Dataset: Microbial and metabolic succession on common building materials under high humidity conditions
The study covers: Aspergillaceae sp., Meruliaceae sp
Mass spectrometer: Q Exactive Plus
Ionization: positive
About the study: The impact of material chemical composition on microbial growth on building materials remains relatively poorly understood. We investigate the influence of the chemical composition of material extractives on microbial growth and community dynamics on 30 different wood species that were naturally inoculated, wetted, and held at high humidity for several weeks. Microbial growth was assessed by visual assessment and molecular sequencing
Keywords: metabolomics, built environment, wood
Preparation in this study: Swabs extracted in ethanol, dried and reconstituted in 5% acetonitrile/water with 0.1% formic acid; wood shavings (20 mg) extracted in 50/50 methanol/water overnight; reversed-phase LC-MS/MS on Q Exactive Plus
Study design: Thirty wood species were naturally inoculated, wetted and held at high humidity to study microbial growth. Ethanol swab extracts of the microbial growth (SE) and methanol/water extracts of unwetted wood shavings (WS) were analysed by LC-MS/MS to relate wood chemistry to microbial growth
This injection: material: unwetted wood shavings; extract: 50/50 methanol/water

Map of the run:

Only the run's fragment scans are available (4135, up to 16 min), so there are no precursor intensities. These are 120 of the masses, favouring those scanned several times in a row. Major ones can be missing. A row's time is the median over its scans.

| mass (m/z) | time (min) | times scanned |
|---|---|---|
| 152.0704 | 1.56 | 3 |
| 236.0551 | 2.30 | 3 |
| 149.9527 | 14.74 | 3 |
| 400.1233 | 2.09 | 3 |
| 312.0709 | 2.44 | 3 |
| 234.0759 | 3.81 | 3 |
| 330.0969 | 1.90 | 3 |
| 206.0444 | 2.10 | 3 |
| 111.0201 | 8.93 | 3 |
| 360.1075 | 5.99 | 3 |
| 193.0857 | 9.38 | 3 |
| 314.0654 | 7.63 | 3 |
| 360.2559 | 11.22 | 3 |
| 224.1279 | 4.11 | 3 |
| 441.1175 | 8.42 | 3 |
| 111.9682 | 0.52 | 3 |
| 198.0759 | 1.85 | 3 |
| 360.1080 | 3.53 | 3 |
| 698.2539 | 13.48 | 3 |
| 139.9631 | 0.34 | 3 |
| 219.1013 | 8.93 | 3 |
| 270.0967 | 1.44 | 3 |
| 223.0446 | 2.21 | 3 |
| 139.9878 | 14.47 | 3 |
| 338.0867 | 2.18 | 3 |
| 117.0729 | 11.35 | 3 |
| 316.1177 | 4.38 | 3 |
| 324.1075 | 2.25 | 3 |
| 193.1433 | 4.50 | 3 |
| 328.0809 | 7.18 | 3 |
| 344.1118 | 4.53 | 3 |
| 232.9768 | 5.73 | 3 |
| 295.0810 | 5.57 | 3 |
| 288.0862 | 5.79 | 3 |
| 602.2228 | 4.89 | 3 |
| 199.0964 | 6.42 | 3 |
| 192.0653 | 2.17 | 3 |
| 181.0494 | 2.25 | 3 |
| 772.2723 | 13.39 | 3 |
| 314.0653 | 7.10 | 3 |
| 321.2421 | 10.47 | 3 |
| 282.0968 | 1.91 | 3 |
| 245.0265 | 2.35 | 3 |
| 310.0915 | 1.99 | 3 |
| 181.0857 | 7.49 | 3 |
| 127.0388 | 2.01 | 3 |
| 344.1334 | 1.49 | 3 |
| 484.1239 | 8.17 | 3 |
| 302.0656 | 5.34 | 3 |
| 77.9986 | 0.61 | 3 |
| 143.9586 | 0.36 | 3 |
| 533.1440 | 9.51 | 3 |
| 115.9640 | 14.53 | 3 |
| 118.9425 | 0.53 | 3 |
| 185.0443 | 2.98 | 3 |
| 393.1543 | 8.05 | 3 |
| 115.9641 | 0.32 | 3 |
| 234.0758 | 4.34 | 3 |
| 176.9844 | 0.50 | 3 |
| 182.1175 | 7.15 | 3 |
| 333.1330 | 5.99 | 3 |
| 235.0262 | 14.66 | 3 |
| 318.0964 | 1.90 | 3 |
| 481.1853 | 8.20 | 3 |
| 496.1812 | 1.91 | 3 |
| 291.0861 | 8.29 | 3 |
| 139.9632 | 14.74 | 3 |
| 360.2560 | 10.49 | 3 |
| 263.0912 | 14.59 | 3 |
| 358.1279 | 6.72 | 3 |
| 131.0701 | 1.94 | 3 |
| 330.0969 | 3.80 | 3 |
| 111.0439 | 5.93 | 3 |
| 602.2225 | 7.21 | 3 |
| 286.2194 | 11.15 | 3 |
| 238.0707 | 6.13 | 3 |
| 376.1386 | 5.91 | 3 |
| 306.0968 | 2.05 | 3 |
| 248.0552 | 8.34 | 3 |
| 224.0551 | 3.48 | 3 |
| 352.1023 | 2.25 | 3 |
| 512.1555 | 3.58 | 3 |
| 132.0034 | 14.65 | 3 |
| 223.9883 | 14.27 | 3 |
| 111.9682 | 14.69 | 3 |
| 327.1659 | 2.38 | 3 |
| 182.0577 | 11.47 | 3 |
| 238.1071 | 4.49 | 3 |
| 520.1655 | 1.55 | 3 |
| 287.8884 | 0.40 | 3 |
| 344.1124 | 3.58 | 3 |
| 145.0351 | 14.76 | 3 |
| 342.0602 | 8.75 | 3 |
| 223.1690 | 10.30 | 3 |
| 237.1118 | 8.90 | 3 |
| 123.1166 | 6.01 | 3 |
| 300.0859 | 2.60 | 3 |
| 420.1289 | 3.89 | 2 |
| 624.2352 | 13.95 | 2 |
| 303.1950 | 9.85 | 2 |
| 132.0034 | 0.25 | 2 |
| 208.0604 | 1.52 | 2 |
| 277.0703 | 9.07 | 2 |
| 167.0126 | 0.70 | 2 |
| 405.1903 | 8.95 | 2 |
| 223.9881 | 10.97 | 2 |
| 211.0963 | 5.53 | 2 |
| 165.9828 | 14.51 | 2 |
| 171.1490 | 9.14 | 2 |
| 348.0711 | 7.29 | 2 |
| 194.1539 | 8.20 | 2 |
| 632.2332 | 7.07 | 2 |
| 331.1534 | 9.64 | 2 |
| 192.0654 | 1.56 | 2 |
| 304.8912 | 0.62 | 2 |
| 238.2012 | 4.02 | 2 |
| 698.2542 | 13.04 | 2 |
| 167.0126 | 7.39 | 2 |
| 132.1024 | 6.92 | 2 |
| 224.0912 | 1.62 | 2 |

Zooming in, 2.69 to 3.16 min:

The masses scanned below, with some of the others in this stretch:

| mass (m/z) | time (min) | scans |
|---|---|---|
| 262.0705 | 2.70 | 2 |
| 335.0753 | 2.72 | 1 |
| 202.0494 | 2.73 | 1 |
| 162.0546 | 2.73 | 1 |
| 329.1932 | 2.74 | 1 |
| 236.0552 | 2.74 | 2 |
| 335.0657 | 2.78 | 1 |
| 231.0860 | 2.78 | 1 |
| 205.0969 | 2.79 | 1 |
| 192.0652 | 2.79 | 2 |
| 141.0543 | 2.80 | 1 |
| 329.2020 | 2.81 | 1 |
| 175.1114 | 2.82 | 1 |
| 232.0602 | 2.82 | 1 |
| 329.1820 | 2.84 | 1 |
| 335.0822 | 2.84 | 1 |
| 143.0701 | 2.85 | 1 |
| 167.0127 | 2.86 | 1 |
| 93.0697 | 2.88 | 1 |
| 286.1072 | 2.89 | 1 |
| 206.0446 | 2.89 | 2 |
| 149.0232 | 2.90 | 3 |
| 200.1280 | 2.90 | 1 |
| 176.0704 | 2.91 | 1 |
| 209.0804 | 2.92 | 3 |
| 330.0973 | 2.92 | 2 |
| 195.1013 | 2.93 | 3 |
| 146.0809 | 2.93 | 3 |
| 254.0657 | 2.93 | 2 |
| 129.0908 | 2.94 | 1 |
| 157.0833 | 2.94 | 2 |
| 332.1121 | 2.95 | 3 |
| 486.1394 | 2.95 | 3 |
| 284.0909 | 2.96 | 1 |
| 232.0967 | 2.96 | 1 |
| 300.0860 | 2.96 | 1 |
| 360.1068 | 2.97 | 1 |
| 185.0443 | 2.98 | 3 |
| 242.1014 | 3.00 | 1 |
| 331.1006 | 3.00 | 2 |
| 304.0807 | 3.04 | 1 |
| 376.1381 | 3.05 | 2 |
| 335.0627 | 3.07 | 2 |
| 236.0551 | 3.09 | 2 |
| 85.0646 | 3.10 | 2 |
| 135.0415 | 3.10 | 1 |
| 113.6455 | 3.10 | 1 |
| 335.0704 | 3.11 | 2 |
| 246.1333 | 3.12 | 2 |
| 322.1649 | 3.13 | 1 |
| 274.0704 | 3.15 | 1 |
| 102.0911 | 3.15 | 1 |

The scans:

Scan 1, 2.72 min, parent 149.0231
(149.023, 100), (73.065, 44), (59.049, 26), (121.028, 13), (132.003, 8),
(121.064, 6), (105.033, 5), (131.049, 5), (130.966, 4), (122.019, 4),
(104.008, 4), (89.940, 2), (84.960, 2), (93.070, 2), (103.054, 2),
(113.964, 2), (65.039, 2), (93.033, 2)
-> Best ion formula, uncertain: C8H5O3+. This ion alone may not settle the call.

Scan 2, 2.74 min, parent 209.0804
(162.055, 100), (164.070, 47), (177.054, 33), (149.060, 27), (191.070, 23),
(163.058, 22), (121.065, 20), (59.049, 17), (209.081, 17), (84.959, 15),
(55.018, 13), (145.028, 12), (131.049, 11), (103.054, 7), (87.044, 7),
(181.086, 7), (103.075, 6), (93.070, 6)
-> Composition C11H13O4+; not identified further.

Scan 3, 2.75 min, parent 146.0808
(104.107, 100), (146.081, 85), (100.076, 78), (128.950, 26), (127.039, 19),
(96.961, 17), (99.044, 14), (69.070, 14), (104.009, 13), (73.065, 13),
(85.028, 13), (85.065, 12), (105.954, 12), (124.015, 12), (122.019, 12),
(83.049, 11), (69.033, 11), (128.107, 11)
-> Ion C6H12NO3+, likely [M+H]+ of C6H11NO3; structure open.

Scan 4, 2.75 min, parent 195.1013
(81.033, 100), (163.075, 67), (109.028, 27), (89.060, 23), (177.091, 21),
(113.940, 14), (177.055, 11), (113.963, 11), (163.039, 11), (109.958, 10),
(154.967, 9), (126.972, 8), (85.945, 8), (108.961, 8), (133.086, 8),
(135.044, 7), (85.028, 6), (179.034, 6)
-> Ion C11H15O3+, likely [M+H]+ of C11H14O3; structure open. Confidence 0.90.
Annotated peaks: 177.091: C11H13O2+ loss of H2O; 163.075: C10H11O2+ loss of CH4O; 135.044: C8H7O2+ loss of C3H8O; 109.028: C6H5O2+ loss of C5H10O; 85.028: C4H5O2+; 81.033: C5H5O+

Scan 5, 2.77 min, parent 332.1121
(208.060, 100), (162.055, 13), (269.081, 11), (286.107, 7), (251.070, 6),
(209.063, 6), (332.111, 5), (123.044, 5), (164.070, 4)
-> Ion C17H18NO6+, likely [M+H]+ of C17H17NO6; structure open. Confidence 0.99.
Candidates for C17H17NO6 [M+H]+, with the chance of each: O=C(O)C1(Cc2ccc(O)c(O)c2)NCCc2cc(O)c(O)cc21 0.16; O=C(O)C1Cc2cc(O)c(O)cc2C(Cc2ccc(O)c(O)c2)N1 (in silico) 0.16; not listed 0.68
Annotated peaks: 332.111: C17H18NO6+ precursor; 286.107: C16H16NO4+ loss of CH2O2; 269.081: C16H13O4+ loss of CH5NO2; 251.070: C16H11O3+; 208.060: C10H10NO4+; 164.070: C9H10NO2+; 162.055: C9H8NO2+; 123.044: C7H7O2+

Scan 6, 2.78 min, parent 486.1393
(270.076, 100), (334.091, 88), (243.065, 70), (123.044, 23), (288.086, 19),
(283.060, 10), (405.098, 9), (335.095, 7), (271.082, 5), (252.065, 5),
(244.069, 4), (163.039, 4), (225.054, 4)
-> Ion C24H24NO10+, likely [M+H]+ of C24H23NO10; structure open. Confidence 0.87.
Annotated peaks: 405.098: C23H17O7+; 334.091: C16H16NO7+; 288.086: C15H14NO5+; 283.060: C16H11O5+; 270.076: C15H12NO4+; 252.065: C15H10NO3+; 243.065: C14H11O4+; 123.044: C7H7O2+

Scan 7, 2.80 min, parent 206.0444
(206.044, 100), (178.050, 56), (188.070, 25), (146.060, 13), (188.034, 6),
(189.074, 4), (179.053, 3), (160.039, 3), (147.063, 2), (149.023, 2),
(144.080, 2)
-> [M+H]+ of C10H7NO4, probably xanthurenic acid, O=C(O)c1cc(O)c2cccc(O)c2n1. Confidence 0.75.
Candidates for C10H7NO4 [M+H]+, with the chance of each: xanthurenic acid, O=C(O)c1cc(O)c2cccc(O)c2n1 0.75; not listed 0.25
Annotated peaks: 206.044: C10H8NO4+ precursor; 188.034: C10H6NO3+ loss of H2O; 178.050: C9H8NO3+ loss of CO; 160.039: C9H6NO2+ loss of CH2O2

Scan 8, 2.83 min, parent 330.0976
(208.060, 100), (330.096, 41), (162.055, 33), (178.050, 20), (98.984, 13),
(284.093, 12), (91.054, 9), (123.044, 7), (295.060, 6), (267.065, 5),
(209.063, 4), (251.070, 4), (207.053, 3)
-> Best ion formula, uncertain: C17H16NO6+. Confidence 0.69.
Annotated peaks: 330.096: C17H16NO6+ precursor; 295.060: C17H11O5+ loss of H2O + NH3; 284.093: C16H14NO4+ loss of CH2O2; 267.065: C16H11O4+ loss of CH5NO2; 208.060: C10H10NO4+; 178.050: C9H8NO3+; 162.055: C9H8NO2+; 123.044: C7H7O2+; 91.054: C7H7+

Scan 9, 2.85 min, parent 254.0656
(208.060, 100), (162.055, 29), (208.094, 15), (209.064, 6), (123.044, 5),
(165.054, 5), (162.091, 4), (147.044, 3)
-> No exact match. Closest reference: a known compound, O=C(O)CNC(Cc1ccc(O)cc1)C(=O)O ([M+H]+ 240.0866), shifted by +13.9793 (+O -H2). So [M+H]+ of C11H11NO6. Likely change: CH2 oxidized to a carbonyl. The formula is firmer than the structure.
Annotated peaks: 208.060: C10H10NO4+ loss of CH2O2; 165.054: C9H9O3+ loss of C2H3NO3; 162.055: C9H8NO2+ loss of C2H4O4; 147.044: C9H7O2+; 123.044: C7H7O2+

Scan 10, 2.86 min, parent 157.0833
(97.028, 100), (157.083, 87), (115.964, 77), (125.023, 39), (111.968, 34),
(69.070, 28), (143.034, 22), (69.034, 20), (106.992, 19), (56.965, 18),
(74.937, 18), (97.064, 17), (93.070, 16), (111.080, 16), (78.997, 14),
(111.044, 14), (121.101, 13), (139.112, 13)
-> Best ion formula, uncertain: C6H14NaO3+. A better scan would help confirm this. Some main peaks are unassigned, so the spectrum may be mixed.

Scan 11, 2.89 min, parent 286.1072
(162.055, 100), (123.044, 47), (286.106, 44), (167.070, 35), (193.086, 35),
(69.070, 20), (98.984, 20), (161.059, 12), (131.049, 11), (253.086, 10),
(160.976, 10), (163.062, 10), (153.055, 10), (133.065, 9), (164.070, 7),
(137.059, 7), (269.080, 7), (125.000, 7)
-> Composition C16H16NO4+; not identified further. Confidence 0.99.
Candidates for C16H15NO4 [M+H]+, with the chance of each: Oc1ccc(CC2NC=Cc3cc(O)c(O)cc32)cc1O (in silico) 0.18; Oc1cc2c(cc1O)C1CNC(C2)c2cc(O)c(O)cc21 0.03; not listed 0.79
Annotated peaks: 286.106: C16H16NO4+ precursor; 269.080: C16H13O4+ loss of NH3; 193.086: C11H13O3+ loss of C5H3NO; 167.070: C9H11O3+; 164.070: C9H10NO2+; 163.062: C9H9NO2+•; 162.055: C9H8NO2+; 161.059: C10H9O2+; 153.055: C8H9O3+; 137.059: C8H9O2+; 133.065: C9H9O+; 131.049: C9H7O+; 123.044: C7H7O2+; 69.070: C5H9+

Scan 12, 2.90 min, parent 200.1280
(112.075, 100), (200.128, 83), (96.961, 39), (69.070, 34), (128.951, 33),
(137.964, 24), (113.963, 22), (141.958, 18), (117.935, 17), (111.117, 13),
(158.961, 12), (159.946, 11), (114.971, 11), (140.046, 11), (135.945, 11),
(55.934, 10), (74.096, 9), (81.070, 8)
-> Ion C10H18NO3+, likely [M+H]+ of C10H17NO3; structure open.

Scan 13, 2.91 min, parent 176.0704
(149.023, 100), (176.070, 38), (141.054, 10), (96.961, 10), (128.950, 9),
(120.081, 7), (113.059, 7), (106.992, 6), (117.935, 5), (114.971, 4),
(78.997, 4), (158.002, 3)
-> Best ion formula, uncertain: C10H10NO2+. Some main peaks are unassigned, so the spectrum may be mixed.

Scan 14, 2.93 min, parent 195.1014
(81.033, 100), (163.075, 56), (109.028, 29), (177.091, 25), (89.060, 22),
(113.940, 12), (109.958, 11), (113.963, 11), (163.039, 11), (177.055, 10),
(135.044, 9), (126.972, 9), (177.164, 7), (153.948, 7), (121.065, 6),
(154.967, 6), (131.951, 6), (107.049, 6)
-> Ion C11H15O3+, likely [M+H]+ of C11H14O3; structure open. Confidence 0.90.
Annotated peaks: 177.091: C11H13O2+ loss of H2O; 163.075: C10H11O2+ loss of CH4O; 135.044: C8H7O2+ loss of C3H8O; 121.065: C8H9O+ loss of C3H6O2; 109.028: C6H5O2+ loss of C5H10O; 107.049: C7H7O+ loss of C4H8O2; 81.033: C5H5O+

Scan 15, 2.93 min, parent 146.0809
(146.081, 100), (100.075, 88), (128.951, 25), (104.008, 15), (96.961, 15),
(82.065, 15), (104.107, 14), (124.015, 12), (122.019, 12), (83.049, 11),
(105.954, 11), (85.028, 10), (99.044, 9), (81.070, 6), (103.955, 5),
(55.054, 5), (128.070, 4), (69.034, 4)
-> Ion C6H12NO3+, likely [M+H]+ of C6H11NO3; structure open. Confidence 0.92.
Annotated peaks: 146.081: C6H12NO3+ precursor; 128.070: C6H10NO2+ loss of H2O; 100.075: C5H10NO+ loss of CH2O2; 99.044: C5H7O2+ loss of CH5NO; 85.028: C4H5O2+ loss of C2H7NO; 83.049: C5H7O+ loss of CH5NO2; 82.065: C5H8N+ loss of CH2O2 + H2O; 69.034: C4H5O+ loss of C2H7NO2; 55.054: C4H7+ loss of C2H5NO3

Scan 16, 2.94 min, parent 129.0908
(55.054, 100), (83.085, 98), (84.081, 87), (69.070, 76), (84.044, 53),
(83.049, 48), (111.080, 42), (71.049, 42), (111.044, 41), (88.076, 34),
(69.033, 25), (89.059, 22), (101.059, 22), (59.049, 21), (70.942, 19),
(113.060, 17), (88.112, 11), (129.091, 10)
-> Neutral losses: H2O to 111.080, CH2O2 to 83.085, C2H6O to 83.049, C2H4O2 to 69.070. By mass alone: 113.060 C6H9O2+, 89.059 C4H9O2+, 88.076 C4H10NO+, 84.081 C5H10N+, 84.044 C4H6NO+, 83.085 C6H11+, 83.049 C5H7O+, 71.049 C4H7O+, 69.070 C5H9+, 69.033 C4H5O+, 59.049 C3H7O+, 55.054 C4H7+. Commonly read as 89.059 (polyethylene glycol unit), 84.081 (lysine or pipecolate immonium), 84.044 (glutamate or glutamine fragment), though other structures fit. No confident formula. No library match.

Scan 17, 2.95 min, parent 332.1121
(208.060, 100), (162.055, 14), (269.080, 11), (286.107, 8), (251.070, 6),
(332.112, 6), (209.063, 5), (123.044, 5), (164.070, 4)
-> Ion C17H18NO6+, likely [M+H]+ of C17H17NO6; structure open. Confidence 0.99.
Candidates for C17H17NO6 [M+H]+, with the chance of each: O=C(O)C1(Cc2ccc(O)c(O)c2)NCCc2cc(O)c(O)cc21 0.16; O=C(O)C1Cc2cc(O)c(O)cc2C(Cc2ccc(O)c(O)c2)N1 (in silico) 0.16; not listed 0.68
Annotated peaks: 332.112: C17H18NO6+ precursor; 286.107: C16H16NO4+ loss of CH2O2; 269.080: C16H13O4+ loss of CH5NO2; 251.070: C16H11O3+; 208.060: C10H10NO4+; 164.070: C9H10NO2+; 162.055: C9H8NO2+; 123.044: C7H7O2+

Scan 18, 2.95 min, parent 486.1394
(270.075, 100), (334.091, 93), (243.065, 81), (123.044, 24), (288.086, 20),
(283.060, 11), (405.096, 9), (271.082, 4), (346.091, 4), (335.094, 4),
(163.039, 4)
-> Ion C24H24NO10+, likely [M+H]+ of C24H23NO10; structure open. Confidence 0.87.
Annotated peaks: 405.096: C23H17O7+; 334.091: C16H16NO7+; 288.086: C15H14NO5+; 283.060: C16H11O5+; 270.075: C15H12NO4+; 243.065: C14H11O4+; 123.044: C7H7O2+

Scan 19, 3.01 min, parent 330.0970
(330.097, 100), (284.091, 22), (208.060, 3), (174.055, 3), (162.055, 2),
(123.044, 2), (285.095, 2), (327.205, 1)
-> Ion C17H16NO6+, likely [M+H]+ of C17H15NO6; structure open. Confidence 0.90.
Annotated peaks: 330.097: C17H16NO6+ precursor; 284.091: C16H14NO4+ loss of CH2O2; 208.060: C10H10NO4+; 174.055: C10H8NO2+; 162.055: C9H8NO2+; 123.044: C7H7O2+

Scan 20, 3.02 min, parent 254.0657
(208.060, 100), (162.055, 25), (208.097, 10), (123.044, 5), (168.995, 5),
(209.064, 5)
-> Ion C11H12NO6+, likely [M+H]+ of C11H11NO6; structure open. Confidence 0.98.
Candidates for C11H11NO6 [M+H]+, with the chance of each: 3-(4-hydroxyphenyl)-2-(oxaloamino)propanoic acid, O=C(O)C(=O)NC(Cc1ccc(O)cc1)C(=O)O (in silico) 0.16; not listed 0.84
Annotated peaks: 208.060: C10H10NO4+ loss of CH2O2; 162.055: C9H8NO2+ loss of C2H4O4; 123.044: C7H7O2+

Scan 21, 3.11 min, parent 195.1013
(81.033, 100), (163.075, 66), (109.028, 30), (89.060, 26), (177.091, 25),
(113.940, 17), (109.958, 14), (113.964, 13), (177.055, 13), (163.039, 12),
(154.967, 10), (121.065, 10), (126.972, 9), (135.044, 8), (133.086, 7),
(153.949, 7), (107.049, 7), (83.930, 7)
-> Ion C11H15O3+, likely [M+H]+ of C11H14O3; structure open. Confidence 0.90.
Annotated peaks: 177.091: C11H13O2+ loss of H2O; 163.075: C10H11O2+ loss of CH4O; 135.044: C8H7O2+ loss of C3H8O; 121.065: C8H9O+ loss of C3H6O2; 109.028: C6H5O2+ loss of C5H10O; 107.049: C7H7O+ loss of C4H8O2; 81.033: C5H5O+

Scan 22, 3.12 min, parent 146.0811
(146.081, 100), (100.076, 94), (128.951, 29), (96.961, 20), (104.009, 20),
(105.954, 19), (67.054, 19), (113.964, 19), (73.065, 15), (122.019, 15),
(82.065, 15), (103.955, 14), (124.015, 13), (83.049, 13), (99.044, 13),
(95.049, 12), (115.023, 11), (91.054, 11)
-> Ion C6H12NO3+, likely [M+H]+ of C6H11NO3; structure open.

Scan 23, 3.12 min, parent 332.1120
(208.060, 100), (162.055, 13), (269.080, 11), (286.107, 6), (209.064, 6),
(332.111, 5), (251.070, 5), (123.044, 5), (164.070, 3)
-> Ion C17H18NO6+, likely [M+H]+ of C17H17NO6; structure open. Confidence 0.99.
Candidates for C17H17NO6 [M+H]+, with the chance of each: O=C(O)C1(Cc2ccc(O)c(O)c2)NCCc2cc(O)c(O)cc21 0.16; O=C(O)C1Cc2cc(O)c(O)cc2C(Cc2ccc(O)c(O)c2)N1 (in silico) 0.16; not listed 0.68
Annotated peaks: 332.111: C17H18NO6+ precursor; 286.107: C16H16NO4+ loss of CH2O2; 269.080: C16H13O4+ loss of CH5NO2; 251.070: C16H11O3+; 208.060: C10H10NO4+; 162.055: C9H8NO2+; 123.044: C7H7O2+

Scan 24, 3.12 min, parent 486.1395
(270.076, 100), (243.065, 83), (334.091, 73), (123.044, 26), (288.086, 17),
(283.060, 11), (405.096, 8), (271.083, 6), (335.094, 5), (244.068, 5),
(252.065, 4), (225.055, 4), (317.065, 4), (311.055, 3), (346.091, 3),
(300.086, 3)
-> Ion C24H24NO10+, likely [M+H]+ of C24H23NO10; structure open. Confidence 0.87.
Annotated peaks: 405.096: C23H17O7+; 334.091: C16H16NO7+; 288.086: C15H14NO5+; 283.060: C16H11O5+; 270.076: C15H12NO4+; 243.065: C14H11O4+; 123.044: C7H7O2+

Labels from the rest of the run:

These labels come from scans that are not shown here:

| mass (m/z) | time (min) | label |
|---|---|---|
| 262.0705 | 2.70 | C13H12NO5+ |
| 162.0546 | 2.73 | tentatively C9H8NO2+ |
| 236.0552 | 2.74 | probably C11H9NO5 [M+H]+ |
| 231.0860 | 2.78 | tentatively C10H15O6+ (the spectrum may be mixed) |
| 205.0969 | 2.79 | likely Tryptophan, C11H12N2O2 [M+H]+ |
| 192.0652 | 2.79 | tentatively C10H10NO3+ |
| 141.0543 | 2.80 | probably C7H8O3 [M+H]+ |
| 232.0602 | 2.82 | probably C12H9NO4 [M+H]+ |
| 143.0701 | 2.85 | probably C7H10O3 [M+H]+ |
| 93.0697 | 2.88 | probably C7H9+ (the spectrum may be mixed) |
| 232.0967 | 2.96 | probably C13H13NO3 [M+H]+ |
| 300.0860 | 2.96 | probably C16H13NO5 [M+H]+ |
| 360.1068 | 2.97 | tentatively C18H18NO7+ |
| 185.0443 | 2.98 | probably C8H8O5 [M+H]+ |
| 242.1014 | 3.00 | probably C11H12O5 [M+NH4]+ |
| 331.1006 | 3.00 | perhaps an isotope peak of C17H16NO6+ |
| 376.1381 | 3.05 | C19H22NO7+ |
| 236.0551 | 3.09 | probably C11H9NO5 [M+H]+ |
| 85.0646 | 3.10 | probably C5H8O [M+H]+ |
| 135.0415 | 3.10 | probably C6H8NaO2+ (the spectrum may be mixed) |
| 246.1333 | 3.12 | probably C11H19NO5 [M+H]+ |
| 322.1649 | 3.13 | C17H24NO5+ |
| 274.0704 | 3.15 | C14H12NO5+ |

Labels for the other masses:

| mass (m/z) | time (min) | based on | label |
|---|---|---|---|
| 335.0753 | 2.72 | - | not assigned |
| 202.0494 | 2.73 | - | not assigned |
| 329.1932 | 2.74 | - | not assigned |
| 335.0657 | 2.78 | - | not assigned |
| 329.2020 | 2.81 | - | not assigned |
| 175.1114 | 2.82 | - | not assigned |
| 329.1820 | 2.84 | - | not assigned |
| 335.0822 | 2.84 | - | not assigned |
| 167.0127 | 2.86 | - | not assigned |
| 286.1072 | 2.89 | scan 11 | C16H16NO4+ |
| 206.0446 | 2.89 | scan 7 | likely xanthurenic acid, C10H7NO4 [M+H]+ |
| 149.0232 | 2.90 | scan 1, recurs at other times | tentatively C8H5O3+ (perhaps background, or a peak's tail) |
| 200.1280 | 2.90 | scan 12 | probably C10H17NO3 [M+H]+ |
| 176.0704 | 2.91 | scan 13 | tentatively C10H10NO2+ (the spectrum may be mixed) |
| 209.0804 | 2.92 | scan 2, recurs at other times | probably C11H13O4+ (perhaps background, or a peak's tail) |
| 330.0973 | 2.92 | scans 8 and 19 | probably C17H15NO6 [M+H]+ |
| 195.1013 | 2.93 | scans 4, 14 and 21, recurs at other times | probably C11H14O3 [M+H]+ (perhaps background, or a peak's tail) |
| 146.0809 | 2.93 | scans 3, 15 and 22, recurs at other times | probably C6H11NO3 [M+H]+ (perhaps background, or a peak's tail) |
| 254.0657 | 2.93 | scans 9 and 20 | probably C11H11NO6 [M+H]+ |
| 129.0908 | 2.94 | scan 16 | not assigned |
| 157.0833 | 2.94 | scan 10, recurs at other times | tentatively C6H14NaO3+ (the spectrum may be mixed) (perhaps background, or a peak's tail) |
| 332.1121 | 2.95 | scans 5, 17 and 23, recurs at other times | probably C17H17NO6 [M+H]+ (perhaps background, or a peak's tail) |
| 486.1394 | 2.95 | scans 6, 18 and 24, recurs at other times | probably C24H23NO10 [M+H]+ (perhaps background, or a peak's tail) |
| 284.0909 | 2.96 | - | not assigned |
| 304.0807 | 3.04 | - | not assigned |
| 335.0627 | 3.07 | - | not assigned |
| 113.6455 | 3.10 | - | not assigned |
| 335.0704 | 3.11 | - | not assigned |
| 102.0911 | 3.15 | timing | probably [M+NH4]+ of the molecule that gives 85.0646 (C5H8O) |

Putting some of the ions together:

- At 3.10 min, 2 masses probably come from one molecule, C5H8O: 85.0646 [M+H]+ and 102.0911 [M+NH4]+.